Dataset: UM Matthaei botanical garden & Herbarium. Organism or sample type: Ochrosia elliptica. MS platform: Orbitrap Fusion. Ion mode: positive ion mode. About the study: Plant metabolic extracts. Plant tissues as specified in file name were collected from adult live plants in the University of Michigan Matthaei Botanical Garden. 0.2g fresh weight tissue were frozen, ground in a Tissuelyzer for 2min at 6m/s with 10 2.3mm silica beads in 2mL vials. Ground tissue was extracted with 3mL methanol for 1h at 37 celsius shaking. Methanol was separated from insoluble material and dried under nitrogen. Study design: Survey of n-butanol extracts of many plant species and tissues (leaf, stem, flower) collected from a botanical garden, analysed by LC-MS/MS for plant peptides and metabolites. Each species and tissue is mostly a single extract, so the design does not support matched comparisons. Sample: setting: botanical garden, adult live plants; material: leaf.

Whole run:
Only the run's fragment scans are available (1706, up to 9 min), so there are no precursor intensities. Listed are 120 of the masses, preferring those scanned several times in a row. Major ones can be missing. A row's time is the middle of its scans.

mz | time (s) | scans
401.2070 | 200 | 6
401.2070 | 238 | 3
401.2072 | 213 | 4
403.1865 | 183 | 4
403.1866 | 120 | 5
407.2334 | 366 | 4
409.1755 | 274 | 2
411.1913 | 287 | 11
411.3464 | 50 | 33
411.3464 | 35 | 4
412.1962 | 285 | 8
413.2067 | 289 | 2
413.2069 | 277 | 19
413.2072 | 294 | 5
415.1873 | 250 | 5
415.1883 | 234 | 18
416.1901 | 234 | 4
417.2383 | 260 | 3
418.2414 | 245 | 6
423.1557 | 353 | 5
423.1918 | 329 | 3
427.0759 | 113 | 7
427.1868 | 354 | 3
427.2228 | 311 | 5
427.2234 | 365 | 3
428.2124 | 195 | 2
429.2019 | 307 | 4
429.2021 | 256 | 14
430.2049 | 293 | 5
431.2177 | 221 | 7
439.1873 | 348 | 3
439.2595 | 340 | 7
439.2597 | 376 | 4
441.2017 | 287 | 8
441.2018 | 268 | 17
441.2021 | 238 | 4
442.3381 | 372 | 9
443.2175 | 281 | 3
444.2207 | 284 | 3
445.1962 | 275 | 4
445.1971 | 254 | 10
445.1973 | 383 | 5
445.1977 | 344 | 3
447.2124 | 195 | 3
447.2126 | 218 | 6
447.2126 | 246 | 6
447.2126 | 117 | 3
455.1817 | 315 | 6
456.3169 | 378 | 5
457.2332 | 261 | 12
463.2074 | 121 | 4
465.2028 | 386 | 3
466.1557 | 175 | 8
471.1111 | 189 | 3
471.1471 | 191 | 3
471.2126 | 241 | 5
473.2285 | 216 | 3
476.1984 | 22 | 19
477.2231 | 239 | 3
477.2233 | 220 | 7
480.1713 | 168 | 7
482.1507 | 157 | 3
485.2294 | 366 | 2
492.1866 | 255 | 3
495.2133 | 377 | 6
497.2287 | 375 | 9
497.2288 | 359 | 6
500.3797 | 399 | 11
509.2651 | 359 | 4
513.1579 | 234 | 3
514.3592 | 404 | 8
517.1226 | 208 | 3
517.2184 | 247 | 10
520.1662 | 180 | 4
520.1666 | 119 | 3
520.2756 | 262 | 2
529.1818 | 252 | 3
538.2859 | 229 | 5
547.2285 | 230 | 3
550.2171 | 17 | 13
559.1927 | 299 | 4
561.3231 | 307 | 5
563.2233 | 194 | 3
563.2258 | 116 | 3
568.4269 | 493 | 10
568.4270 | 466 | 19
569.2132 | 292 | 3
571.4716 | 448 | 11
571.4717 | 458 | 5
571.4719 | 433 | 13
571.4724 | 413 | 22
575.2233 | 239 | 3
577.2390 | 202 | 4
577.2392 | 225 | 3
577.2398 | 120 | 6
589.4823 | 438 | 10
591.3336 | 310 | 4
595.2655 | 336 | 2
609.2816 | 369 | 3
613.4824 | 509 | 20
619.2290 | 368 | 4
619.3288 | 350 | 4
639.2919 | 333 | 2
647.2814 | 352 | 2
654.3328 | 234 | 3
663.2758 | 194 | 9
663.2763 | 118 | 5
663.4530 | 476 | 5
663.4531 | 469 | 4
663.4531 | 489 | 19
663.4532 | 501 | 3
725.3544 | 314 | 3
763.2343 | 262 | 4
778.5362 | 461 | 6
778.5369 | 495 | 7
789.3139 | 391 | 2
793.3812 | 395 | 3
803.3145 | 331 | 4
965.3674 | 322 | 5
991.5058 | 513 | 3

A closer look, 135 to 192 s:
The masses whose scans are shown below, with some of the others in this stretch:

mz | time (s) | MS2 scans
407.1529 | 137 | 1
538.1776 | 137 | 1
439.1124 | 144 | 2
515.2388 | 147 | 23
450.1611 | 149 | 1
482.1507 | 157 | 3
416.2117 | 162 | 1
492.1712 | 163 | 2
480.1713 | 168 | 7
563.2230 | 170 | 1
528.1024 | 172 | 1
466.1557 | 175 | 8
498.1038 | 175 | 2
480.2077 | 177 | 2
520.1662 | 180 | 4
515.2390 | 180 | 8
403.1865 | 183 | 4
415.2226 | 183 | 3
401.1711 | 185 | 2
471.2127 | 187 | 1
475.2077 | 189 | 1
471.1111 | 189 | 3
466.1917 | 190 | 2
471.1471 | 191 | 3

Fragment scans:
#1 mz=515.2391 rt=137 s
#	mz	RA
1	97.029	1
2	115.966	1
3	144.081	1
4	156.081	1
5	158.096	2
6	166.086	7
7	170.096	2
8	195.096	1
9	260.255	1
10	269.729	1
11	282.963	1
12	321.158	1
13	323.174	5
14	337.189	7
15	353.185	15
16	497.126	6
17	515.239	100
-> [M+H]+ of C27H34N2O8; a weak lead is CC=C1CN2C3CC1C(COC1OC(CO)C(O)C(O)C1O)(C(=O)OC)C2Cc1c3[nH]c2ccccc12 or something close to it.
Peaks:
- m/z 515.239 C27H35N2O8+ (precursor)
- m/z 353.185 C21H25N2O3+
- m/z 337.189 C18H27NO5+•
- m/z 323.174 C20H23N2O2+
- m/z 170.096 C12H12N+
- m/z 166.086 C9H12NO2+
- m/z 158.096 C11H12N+
- m/z 156.081 C11H10N+
- m/z 144.081 C10H10N+
- m/z 97.029 C5H5O2+

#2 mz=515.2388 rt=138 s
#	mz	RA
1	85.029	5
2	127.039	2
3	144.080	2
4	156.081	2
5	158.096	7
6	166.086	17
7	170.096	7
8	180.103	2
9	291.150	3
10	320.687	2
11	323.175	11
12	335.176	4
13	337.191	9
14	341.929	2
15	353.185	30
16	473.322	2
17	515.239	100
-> [M+H]+ of C27H34N2O8; a weak lead is CC=C1CN2C3CC1C(COC1OC(CO)C(O)C(O)C1O)(C(=O)OC)C2Cc1c3[nH]c2ccccc12 or something close to it.
Peaks:
- m/z 515.239 C27H35N2O8+ (precursor)
- m/z 353.185 C21H25N2O3+
- m/z 337.191 C21H25N2O2+
- m/z 335.176 C21H23N2O2+
- m/z 323.175 C20H23N2O2+
- m/z 291.150 C19H19N2O+
- m/z 180.103 C10H14NO2+
- m/z 166.086 C9H12NO2+
- m/z 158.096 C11H12N+
- m/z 156.081 C11H10N+
- m/z 127.039 C6H7O3+
- m/z 85.029 C4H5O2+

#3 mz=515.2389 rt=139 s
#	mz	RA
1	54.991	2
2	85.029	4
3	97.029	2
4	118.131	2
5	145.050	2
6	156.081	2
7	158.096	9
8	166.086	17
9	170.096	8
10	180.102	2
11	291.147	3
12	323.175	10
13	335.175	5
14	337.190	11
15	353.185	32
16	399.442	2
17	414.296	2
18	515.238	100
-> [M+H]+ of C27H34N2O8; a weak lead is CC=C1CN2C3CC1C(COC1OC(CO)C(O)C(O)C1O)(C(=O)OC)C2Cc1c3[nH]c2ccccc12 or something close to it.
Peaks:
- m/z 515.238 C27H35N2O8+ (precursor)
- m/z 353.185 C21H25N2O3+
- m/z 337.190 C21H25N2O2+
- m/z 335.175 C21H23N2O2+
- m/z 323.175 C20H23N2O2+
- m/z 180.102 C10H14NO2+
- m/z 170.096 C12H12N+
- m/z 166.086 C9H12NO2+
- m/z 158.096 C11H12N+
- m/z 156.081 C11H10N+
- m/z 145.050 C6H9O4+
- m/z 97.029 C5H5O2+
- m/z 85.029 C4H5O2+

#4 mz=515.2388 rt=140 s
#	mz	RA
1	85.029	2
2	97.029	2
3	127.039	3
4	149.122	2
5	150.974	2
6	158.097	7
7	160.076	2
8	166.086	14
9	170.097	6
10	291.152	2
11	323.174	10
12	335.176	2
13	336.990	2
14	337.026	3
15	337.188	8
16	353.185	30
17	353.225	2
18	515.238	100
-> [M+H]+ of C27H34N2O8; a weak lead is CC=C1CN2C3CC1C(COC1OC(CO)C(O)C(O)C1O)(C(=O)OC)C2Cc1c3[nH]c2ccccc12 or something close to it.
Peaks:
- m/z 515.238 C27H35N2O8+ (precursor)
- m/z 353.185 C21H25N2O3+
- m/z 337.188 C15H29O8+
- m/z 335.176 C21H23N2O2+
- m/z 323.174 C17H25NO5+•
- m/z 170.097 C12H12N+
- m/z 166.086 C9H12NO2+
- m/z 160.076 C10H10NO+
- m/z 158.097 C11H12N+
- m/z 127.039 C6H7O3+
- m/z 97.029 C5H5O2+
- m/z 85.029 C4H5O2+

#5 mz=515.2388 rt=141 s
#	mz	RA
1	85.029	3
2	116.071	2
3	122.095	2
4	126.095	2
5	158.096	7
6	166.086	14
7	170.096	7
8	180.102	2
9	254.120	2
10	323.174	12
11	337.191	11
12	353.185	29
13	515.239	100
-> [M+H]+ of C27H34N2O8; a weak lead is CC=C1CN2C3CC1C(COC1OC(CO)C(O)C(O)C1O)(C(=O)OC)C2Cc1c3[nH]c2ccccc12 or something close to it.
Peaks:
- m/z 515.239 C27H35N2O8+ (precursor)
- m/z 353.185 C21H25N2O3+
- m/z 337.191 C21H25N2O2+
- m/z 323.174 C17H25NO5+•
- m/z 180.102 C10H14NO2+
- m/z 170.096 C12H12N+
- m/z 166.086 C9H12NO2+
- m/z 158.096 C11H12N+
- m/z 116.071 C5H10NO2+
- m/z 85.029 C4H5O2+

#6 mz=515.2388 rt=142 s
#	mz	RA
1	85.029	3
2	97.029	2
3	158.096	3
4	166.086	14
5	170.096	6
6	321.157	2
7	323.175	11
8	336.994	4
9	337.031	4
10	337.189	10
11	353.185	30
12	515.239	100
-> [M+H]+ of C27H34N2O8; a weak lead is CC=C1CN2C3CC1C(COC1OC(CO)C(O)C(O)C1O)(C(=O)OC)C2Cc1c3[nH]c2ccccc12 or something close to it.
Peaks:
- m/z 515.239 C27H35N2O8+ (precursor)
- m/z 353.185 C21H25N2O3+
- m/z 337.189 C18H27NO5+•
- m/z 323.175 C20H23N2O2+
- m/z 170.096 C12H12N+
- m/z 166.086 C9H12NO2+
- m/z 158.096 C11H12N+
- m/z 97.029 C5H5O2+
- m/z 85.029 C4H5O2+

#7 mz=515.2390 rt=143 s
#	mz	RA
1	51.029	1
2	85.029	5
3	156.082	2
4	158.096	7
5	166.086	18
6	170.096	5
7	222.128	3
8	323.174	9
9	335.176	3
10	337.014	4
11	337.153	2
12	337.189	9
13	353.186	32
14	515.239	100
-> [M+H]+ of C27H34N2O8; a weak lead is CC=C1CN2C3CC1C(COC1OC(CO)C(O)C(O)C1O)(C(=O)OC)C2Cc1c3[nH]c2ccccc12 or something close to it.
Peaks:
- m/z 515.239 C27H35N2O8+ (precursor)
- m/z 353.186 C21H25N2O3+
- m/z 337.189 C18H27NO5+•
- m/z 335.176 C21H23N2O2+
- m/z 323.174 C17H25NO5+•
- m/z 222.128 C16H16N+
- m/z 170.096 C12H12N+
- m/z 166.086 C9H12NO2+
- m/z 158.096 C11H12N+
- m/z 156.082 C11H10N+
- m/z 85.029 C4H5O2+

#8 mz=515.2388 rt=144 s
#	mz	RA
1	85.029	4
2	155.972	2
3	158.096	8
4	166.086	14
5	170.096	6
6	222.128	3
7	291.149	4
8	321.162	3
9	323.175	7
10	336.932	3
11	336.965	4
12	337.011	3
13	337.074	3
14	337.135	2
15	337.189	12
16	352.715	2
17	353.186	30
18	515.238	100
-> [M+H]+ of C27H34N2O8; a weak lead is CC=C1CN2C3CC1C(COC1OC(CO)C(O)C(O)C1O)(C(=O)OC)C2Cc1c3[nH]c2ccccc12 or something close to it.
Peaks:
- m/z 515.238 C27H35N2O8+ (precursor)
- m/z 353.186 C21H25N2O3+
- m/z 337.189 C18H27NO5+•
- m/z 323.175 C20H23N2O2+
- m/z 291.149 C19H19N2O+
- m/z 222.128 C16H16N+
- m/z 166.086 C9H12NO2+
- m/z 158.096 C11H12N+
- m/z 85.029 C4H5O2+

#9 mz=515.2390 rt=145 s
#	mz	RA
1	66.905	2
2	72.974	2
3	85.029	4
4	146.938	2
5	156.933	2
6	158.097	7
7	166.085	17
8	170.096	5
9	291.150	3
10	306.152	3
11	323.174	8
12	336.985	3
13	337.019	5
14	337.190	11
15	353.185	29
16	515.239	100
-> [M+H]+ of C27H34N2O8; a weak lead is CC=C1CN2C3CC1C(COC1OC(CO)C(O)C(O)C1O)(C(=O)OC)C2Cc1c3[nH]c2ccccc12 or something close to it.
Peaks:
- m/z 515.239 C27H35N2O8+ (precursor)
- m/z 353.185 C21H25N2O3+
- m/z 337.190 C21H25N2O2+
- m/z 323.174 C20H23N2O2+
- m/z 291.150 C19H19N2O+
- m/z 170.096 C12H12N+
- m/z 166.085 C9H12NO2+
- m/z 158.097 C11H12N+
- m/z 85.029 C4H5O2+

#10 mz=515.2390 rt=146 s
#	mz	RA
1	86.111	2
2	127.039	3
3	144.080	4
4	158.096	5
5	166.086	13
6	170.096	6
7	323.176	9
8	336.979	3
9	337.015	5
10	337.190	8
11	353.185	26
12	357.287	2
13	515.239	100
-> [M+H]+ of C27H34N2O8; a weak lead is CC=C1CN2C3CC1C(COC1OC(CO)C(O)C(O)C1O)(C(=O)OC)C2Cc1c3[nH]c2ccccc12 or something close to it.
Peaks:
- m/z 515.239 C27H35N2O8+ (precursor)
- m/z 353.185 C21H25N2O3+
- m/z 337.190 C21H25N2O2+
- m/z 323.176 C20H23N2O2+
- m/z 170.096 C12H12N+
- m/z 166.086 C9H12NO2+
- m/z 158.096 C11H12N+
- m/z 144.080 C10H10N+
- m/z 127.039 C6H7O3+

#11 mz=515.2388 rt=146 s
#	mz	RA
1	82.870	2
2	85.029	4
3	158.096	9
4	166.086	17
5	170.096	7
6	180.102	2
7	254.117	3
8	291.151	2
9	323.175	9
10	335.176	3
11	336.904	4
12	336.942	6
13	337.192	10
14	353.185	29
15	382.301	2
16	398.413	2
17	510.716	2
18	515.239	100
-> [M+H]+ of C27H34N2O8; a weak lead is CC=C1CN2C3CC1C(COC1OC(CO)C(O)C(O)C1O)(C(=O)OC)C2Cc1c3[nH]c2ccccc12 or something close to it.
Peaks:
- m/z 515.239 C27H35N2O8+ (precursor)
- m/z 353.185 C21H25N2O3+
- m/z 337.192 C21H25N2O2+
- m/z 335.176 C21H23N2O2+
- m/z 323.175 C20H23N2O2+
- m/z 291.151 C19H19N2O+
- m/z 254.117 C16H16NO2+
- m/z 180.102 C10H14NO2+
- m/z 170.096 C12H12N+
- m/z 166.086 C9H12NO2+
- m/z 158.096 C11H12N+
- m/z 85.029 C4H5O2+

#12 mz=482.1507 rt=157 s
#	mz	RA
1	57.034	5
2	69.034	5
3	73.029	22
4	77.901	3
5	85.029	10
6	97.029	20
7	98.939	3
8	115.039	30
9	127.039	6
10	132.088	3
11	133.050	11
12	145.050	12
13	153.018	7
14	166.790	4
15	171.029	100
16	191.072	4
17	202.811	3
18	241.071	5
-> C18H28NO14+; most likely C18H24O14 as [M+NH4]+. No structure assigned.
Peaks:
- m/z 241.071 C11H13O6+
- m/z 171.029 C7H7O5+
- m/z 153.018 C7H5O4+
- m/z 145.050 C6H9O4+
- m/z 133.050 C5H9O4+
- m/z 127.039 C6H7O3+
- m/z 115.039 C5H7O3+
- m/z 97.029 C5H5O2+
- m/z 85.029 C4H5O2+
- m/z 73.029 C3H5O2+
- m/z 69.034 C4H5O+
- m/z 57.034 C3H5O+

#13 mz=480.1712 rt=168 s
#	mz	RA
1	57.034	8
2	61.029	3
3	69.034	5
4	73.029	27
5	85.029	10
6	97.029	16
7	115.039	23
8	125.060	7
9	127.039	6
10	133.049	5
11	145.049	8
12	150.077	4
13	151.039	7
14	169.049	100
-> C19H30NO13+; most likely C19H26O13 as [M+NH4]+. No structure assigned.
Peaks:
- m/z 169.049 C8H9O4+
- m/z 151.039 C8H7O3+
- m/z 145.049 C6H9O4+
- m/z 133.049 C5H9O4+
- m/z 127.039 C6H7O3+
- m/z 125.060 C7H9O2+
- m/z 115.039 C5H7O3+
- m/z 97.029 C5H5O2+
- m/z 85.029 C4H5O2+
- m/z 73.029 C3H5O2+
- m/z 69.034 C4H5O+
- m/z 57.034 C3H5O+

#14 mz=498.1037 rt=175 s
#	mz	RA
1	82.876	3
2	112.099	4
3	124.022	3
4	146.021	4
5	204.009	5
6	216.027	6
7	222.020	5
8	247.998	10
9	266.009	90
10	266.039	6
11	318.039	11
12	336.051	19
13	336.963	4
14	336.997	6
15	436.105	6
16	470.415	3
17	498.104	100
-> Neutral losses: C6H10O5 to 336.051, C6H12O6 to 318.039.

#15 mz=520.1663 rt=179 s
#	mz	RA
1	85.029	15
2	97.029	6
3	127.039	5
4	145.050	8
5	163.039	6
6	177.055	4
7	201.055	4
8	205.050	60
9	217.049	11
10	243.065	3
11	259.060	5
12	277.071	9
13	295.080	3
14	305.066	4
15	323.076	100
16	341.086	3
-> C21H30NO14+; most likely C21H26O14 as [M+NH4]+. No structure assigned.
Peaks:
- m/z 323.076 C15H15O8+
- m/z 277.071 C14H13O6+
- m/z 259.060 C14H11O5+
- m/z 217.049 C12H9O4+
- m/z 205.050 C11H9O4+
- m/z 201.055 C12H9O3+
- m/z 177.055 C10H9O3+
- m/z 163.039 C9H7O3+
- m/z 145.050 C6H9O4+
- m/z 127.039 C6H7O3+
- m/z 97.029 C5H5O2+
- m/z 85.029 C4H5O2+

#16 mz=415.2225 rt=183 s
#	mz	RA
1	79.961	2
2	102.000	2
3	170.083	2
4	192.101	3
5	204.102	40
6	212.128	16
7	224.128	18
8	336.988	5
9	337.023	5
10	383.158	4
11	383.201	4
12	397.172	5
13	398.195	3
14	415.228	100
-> Tentative formulas, best first: C23H31N2O5+ 0.80. If right, neutral C23H30N2O5, [M+H]+. Assuming C23H31N2O5+: fragments: 398.195 C23H28NO5+, 224.128 C12H18NO3+, 212.128 C11H18NO3+, 204.102 C12H14NO2+, 192.101 C11H14NO2+.

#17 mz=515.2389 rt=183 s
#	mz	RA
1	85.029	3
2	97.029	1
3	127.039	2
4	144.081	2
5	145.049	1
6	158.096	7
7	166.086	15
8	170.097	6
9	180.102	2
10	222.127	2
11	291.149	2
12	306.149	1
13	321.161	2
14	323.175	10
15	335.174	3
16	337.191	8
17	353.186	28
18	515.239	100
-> [M+H]+ of C27H34N2O8; a weak lead is CC=C1CN2C3CC1C(COC1OC(CO)C(O)C(O)C1O)(C(=O)OC)C2Cc1c3[nH]c2ccccc12 or something close to it.
Peaks:
- m/z 515.239 C27H35N2O8+ (precursor)
- m/z 353.186 C21H25N2O3+
- m/z 337.191 C21H25N2O2+
- m/z 335.174 C21H23N2O2+
- m/z 323.175 C20H23N2O2+
- m/z 321.161 C20H21N2O2+
- m/z 306.149 C20H20NO2+
- m/z 291.149 C19H19N2O+
- m/z 222.127 C16H16N+
- m/z 180.102 C10H14NO2+
- m/z 170.097 C12H12N+
- m/z 166.086 C9H12NO2+
- m/z 158.096 C11H12N+
- m/z 145.049 C6H9O4+
- m/z 144.081 C10H10N+
- m/z 127.039 C6H7O3+
- m/z 97.029 C5H5O2+
- m/z 85.029 C4H5O2+

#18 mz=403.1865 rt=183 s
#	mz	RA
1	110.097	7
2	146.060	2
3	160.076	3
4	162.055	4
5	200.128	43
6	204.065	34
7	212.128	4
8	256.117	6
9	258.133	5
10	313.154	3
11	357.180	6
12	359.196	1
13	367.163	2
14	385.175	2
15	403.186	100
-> C21H27N2O6+; most likely C21H26N2O6 as [M+H]+. No structure assigned.
Peaks:
- m/z 403.186 C21H27N2O6+ (precursor)
- m/z 385.175 C21H25N2O5+ (H2O lost)
- m/z 357.180 C20H25N2O4+ (CH2O2 lost)
- m/z 313.154 C18H21N2O3+ (C3H6O3 lost)
- m/z 258.133 C12H20NO5+
- m/z 256.117 C12H18NO5+
- m/z 212.128 C11H18NO3+
- m/z 204.065 C11H10NO3+
- m/z 200.128 C10H18NO3+
- m/z 162.055 C9H8NO2+
- m/z 160.076 C10H10NO+
- m/z 146.060 C9H8NO+
- m/z 110.097 C7H12N+

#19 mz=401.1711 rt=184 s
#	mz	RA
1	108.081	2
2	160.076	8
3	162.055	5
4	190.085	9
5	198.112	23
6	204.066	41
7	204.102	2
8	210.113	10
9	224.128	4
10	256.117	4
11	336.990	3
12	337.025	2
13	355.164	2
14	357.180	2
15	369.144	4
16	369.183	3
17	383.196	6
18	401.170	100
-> C21H25N2O6+; most likely C21H24N2O6 as [M+H]+. No structure assigned.
Peaks:
- m/z 401.170 C21H25N2O6+ (precursor)
- m/z 369.144 C20H21N2O5+ (CH4O lost)
- m/z 357.180 C20H25N2O4+ (CO2 lost)
- m/z 355.164 C20H23N2O4+ (CH2O2 lost)
- m/z 256.117 C12H18NO5+
- m/z 224.128 C12H18NO3+
- m/z 210.113 C11H16NO3+
- m/z 204.102 C12H14NO2+
- m/z 204.066 C11H10NO3+
- m/z 198.112 C10H16NO3+
- m/z 162.055 C9H8NO2+
- m/z 160.076 C10H10NO+
- m/z 108.081 C7H10N+

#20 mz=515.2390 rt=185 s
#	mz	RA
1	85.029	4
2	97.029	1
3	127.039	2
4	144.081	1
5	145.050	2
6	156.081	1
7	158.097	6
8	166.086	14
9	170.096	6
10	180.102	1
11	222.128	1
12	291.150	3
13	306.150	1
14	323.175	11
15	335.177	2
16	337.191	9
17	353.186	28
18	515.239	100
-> [M+H]+ of C27H34N2O8; a weak lead is CC=C1CN2C3CC1C(COC1OC(CO)C(O)C(O)C1O)(C(=O)OC)C2Cc1c3[nH]c2ccccc12 or something close to it.
Peaks:
- m/z 515.239 C27H35N2O8+ (precursor)
- m/z 353.186 C21H25N2O3+
- m/z 337.191 C21H25N2O2+
- m/z 335.177 C21H23N2O2+
- m/z 323.175 C20H23N2O2+
- m/z 306.150 C20H20NO2+
- m/z 291.150 C19H19N2O+
- m/z 222.128 C16H16N+
- m/z 180.102 C10H14NO2+
- m/z 170.096 C12H12N+
- m/z 166.086 C9H12NO2+
- m/z 158.097 C11H12N+
- m/z 156.081 C11H10N+
- m/z 145.050 C6H9O4+
- m/z 144.081 C10H10N+
- m/z 127.039 C6H7O3+
- m/z 97.029 C5H5O2+
- m/z 85.029 C4H5O2+

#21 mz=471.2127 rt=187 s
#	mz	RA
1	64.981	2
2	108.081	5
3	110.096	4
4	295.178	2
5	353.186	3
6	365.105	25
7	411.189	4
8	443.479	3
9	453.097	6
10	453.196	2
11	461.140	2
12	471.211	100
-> Ion formula C25H31N2O7+; adduct and structure open. A better scan would help confirm this.

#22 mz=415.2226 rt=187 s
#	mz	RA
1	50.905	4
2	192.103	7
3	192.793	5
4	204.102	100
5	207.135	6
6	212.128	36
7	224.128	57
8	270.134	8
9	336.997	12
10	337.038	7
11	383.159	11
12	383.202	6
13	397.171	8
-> Tentative formulas, best first: C23H31N2O5+ 0.45.

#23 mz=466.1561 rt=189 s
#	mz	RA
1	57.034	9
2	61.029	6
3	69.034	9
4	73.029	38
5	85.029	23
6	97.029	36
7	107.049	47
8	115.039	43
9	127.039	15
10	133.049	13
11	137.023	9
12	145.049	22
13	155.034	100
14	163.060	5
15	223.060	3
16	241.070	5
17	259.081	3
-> Ion formula C18H28NO13+; adduct and structure open.
Peaks:
- m/z 241.070 C11H13O6+
- m/z 163.060 C6H11O5+
- m/z 155.034 C7H7O4+
- m/z 145.049 C6H9O4+
- m/z 137.023 C7H5O3+
- m/z 133.049 C5H9O4+
- m/z 127.039 C6H7O3+
- m/z 115.039 C5H7O3+
- m/z 107.049 C7H7O+
- m/z 97.029 C5H5O2+
- m/z 85.029 C4H5O2+
- m/z 73.029 C3H5O2+
- m/z 69.034 C4H5O+
- m/z 61.029 C2H5O2+
- m/z 57.034 C3H5O+

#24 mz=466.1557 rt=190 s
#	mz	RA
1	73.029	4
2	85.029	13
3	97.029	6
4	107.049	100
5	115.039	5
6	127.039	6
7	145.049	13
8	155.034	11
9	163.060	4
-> Ion formula C18H28NO13+; adduct and structure open. A better scan would help confirm this.
Peaks:
- m/z 163.060 C6H11O5+
- m/z 155.034 C7H7O4+
- m/z 145.049 C6H9O4+
- m/z 127.039 C6H7O3+
- m/z 115.039 C5H7O3+
- m/z 107.049 C7H7O+
- m/z 97.029 C5H5O2+
- m/z 85.029 C4H5O2+
- m/z 73.029 C3H5O2+

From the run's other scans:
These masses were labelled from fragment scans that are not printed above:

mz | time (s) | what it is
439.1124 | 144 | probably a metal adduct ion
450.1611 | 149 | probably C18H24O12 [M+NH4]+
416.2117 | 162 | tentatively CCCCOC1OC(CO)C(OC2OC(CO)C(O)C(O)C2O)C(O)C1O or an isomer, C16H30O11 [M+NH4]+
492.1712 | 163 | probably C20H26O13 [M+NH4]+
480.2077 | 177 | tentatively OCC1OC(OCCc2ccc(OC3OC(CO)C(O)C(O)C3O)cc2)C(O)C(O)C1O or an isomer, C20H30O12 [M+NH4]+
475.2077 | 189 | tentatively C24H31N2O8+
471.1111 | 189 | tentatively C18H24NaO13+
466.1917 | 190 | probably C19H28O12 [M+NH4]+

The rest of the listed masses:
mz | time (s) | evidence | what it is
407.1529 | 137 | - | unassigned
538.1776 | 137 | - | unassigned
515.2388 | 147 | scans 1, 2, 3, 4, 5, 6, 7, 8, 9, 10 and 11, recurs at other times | tentatively CC=C1CN2C3CC1C(COC1OC(CO)C(O)C(O)C1O)(C(=O)OC)C2Cc1c3[nH]c2ccccc12 or an isomer, C27H34N2O8 [M+H]+ (perhaps background, or a peak's tail)
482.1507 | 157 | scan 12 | probably C18H24O14 [M+NH4]+
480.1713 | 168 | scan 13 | probably C19H26O13 [M+NH4]+
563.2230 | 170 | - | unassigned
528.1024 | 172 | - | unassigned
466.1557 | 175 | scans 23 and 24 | C18H28NO13+
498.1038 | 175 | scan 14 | unassigned
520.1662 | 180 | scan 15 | probably C21H26O14 [M+NH4]+
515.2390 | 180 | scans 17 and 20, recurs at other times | tentatively CC=C1CN2C3CC1C(COC1OC(CO)C(O)C(O)C1O)(C(=O)OC)C2Cc1c3[nH]c2ccccc12 or an isomer, C27H34N2O8 [M+H]+ (perhaps background, or a peak's tail)
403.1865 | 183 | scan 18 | probably C21H26N2O6 [M+H]+
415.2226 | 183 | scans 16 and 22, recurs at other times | unassigned (perhaps background, or a peak's tail)
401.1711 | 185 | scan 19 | probably C21H24N2O6 [M+H]+
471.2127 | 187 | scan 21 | probably C25H31N2O7+
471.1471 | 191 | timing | probably [M+Na]+ of the molecule that gives 466.1917 (C19H28O12)

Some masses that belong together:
- At 190 s, 2 masses probably come from one molecule, C19H28O12: 466.1917 [M+NH4]+ and 471.1471 [M+Na]+.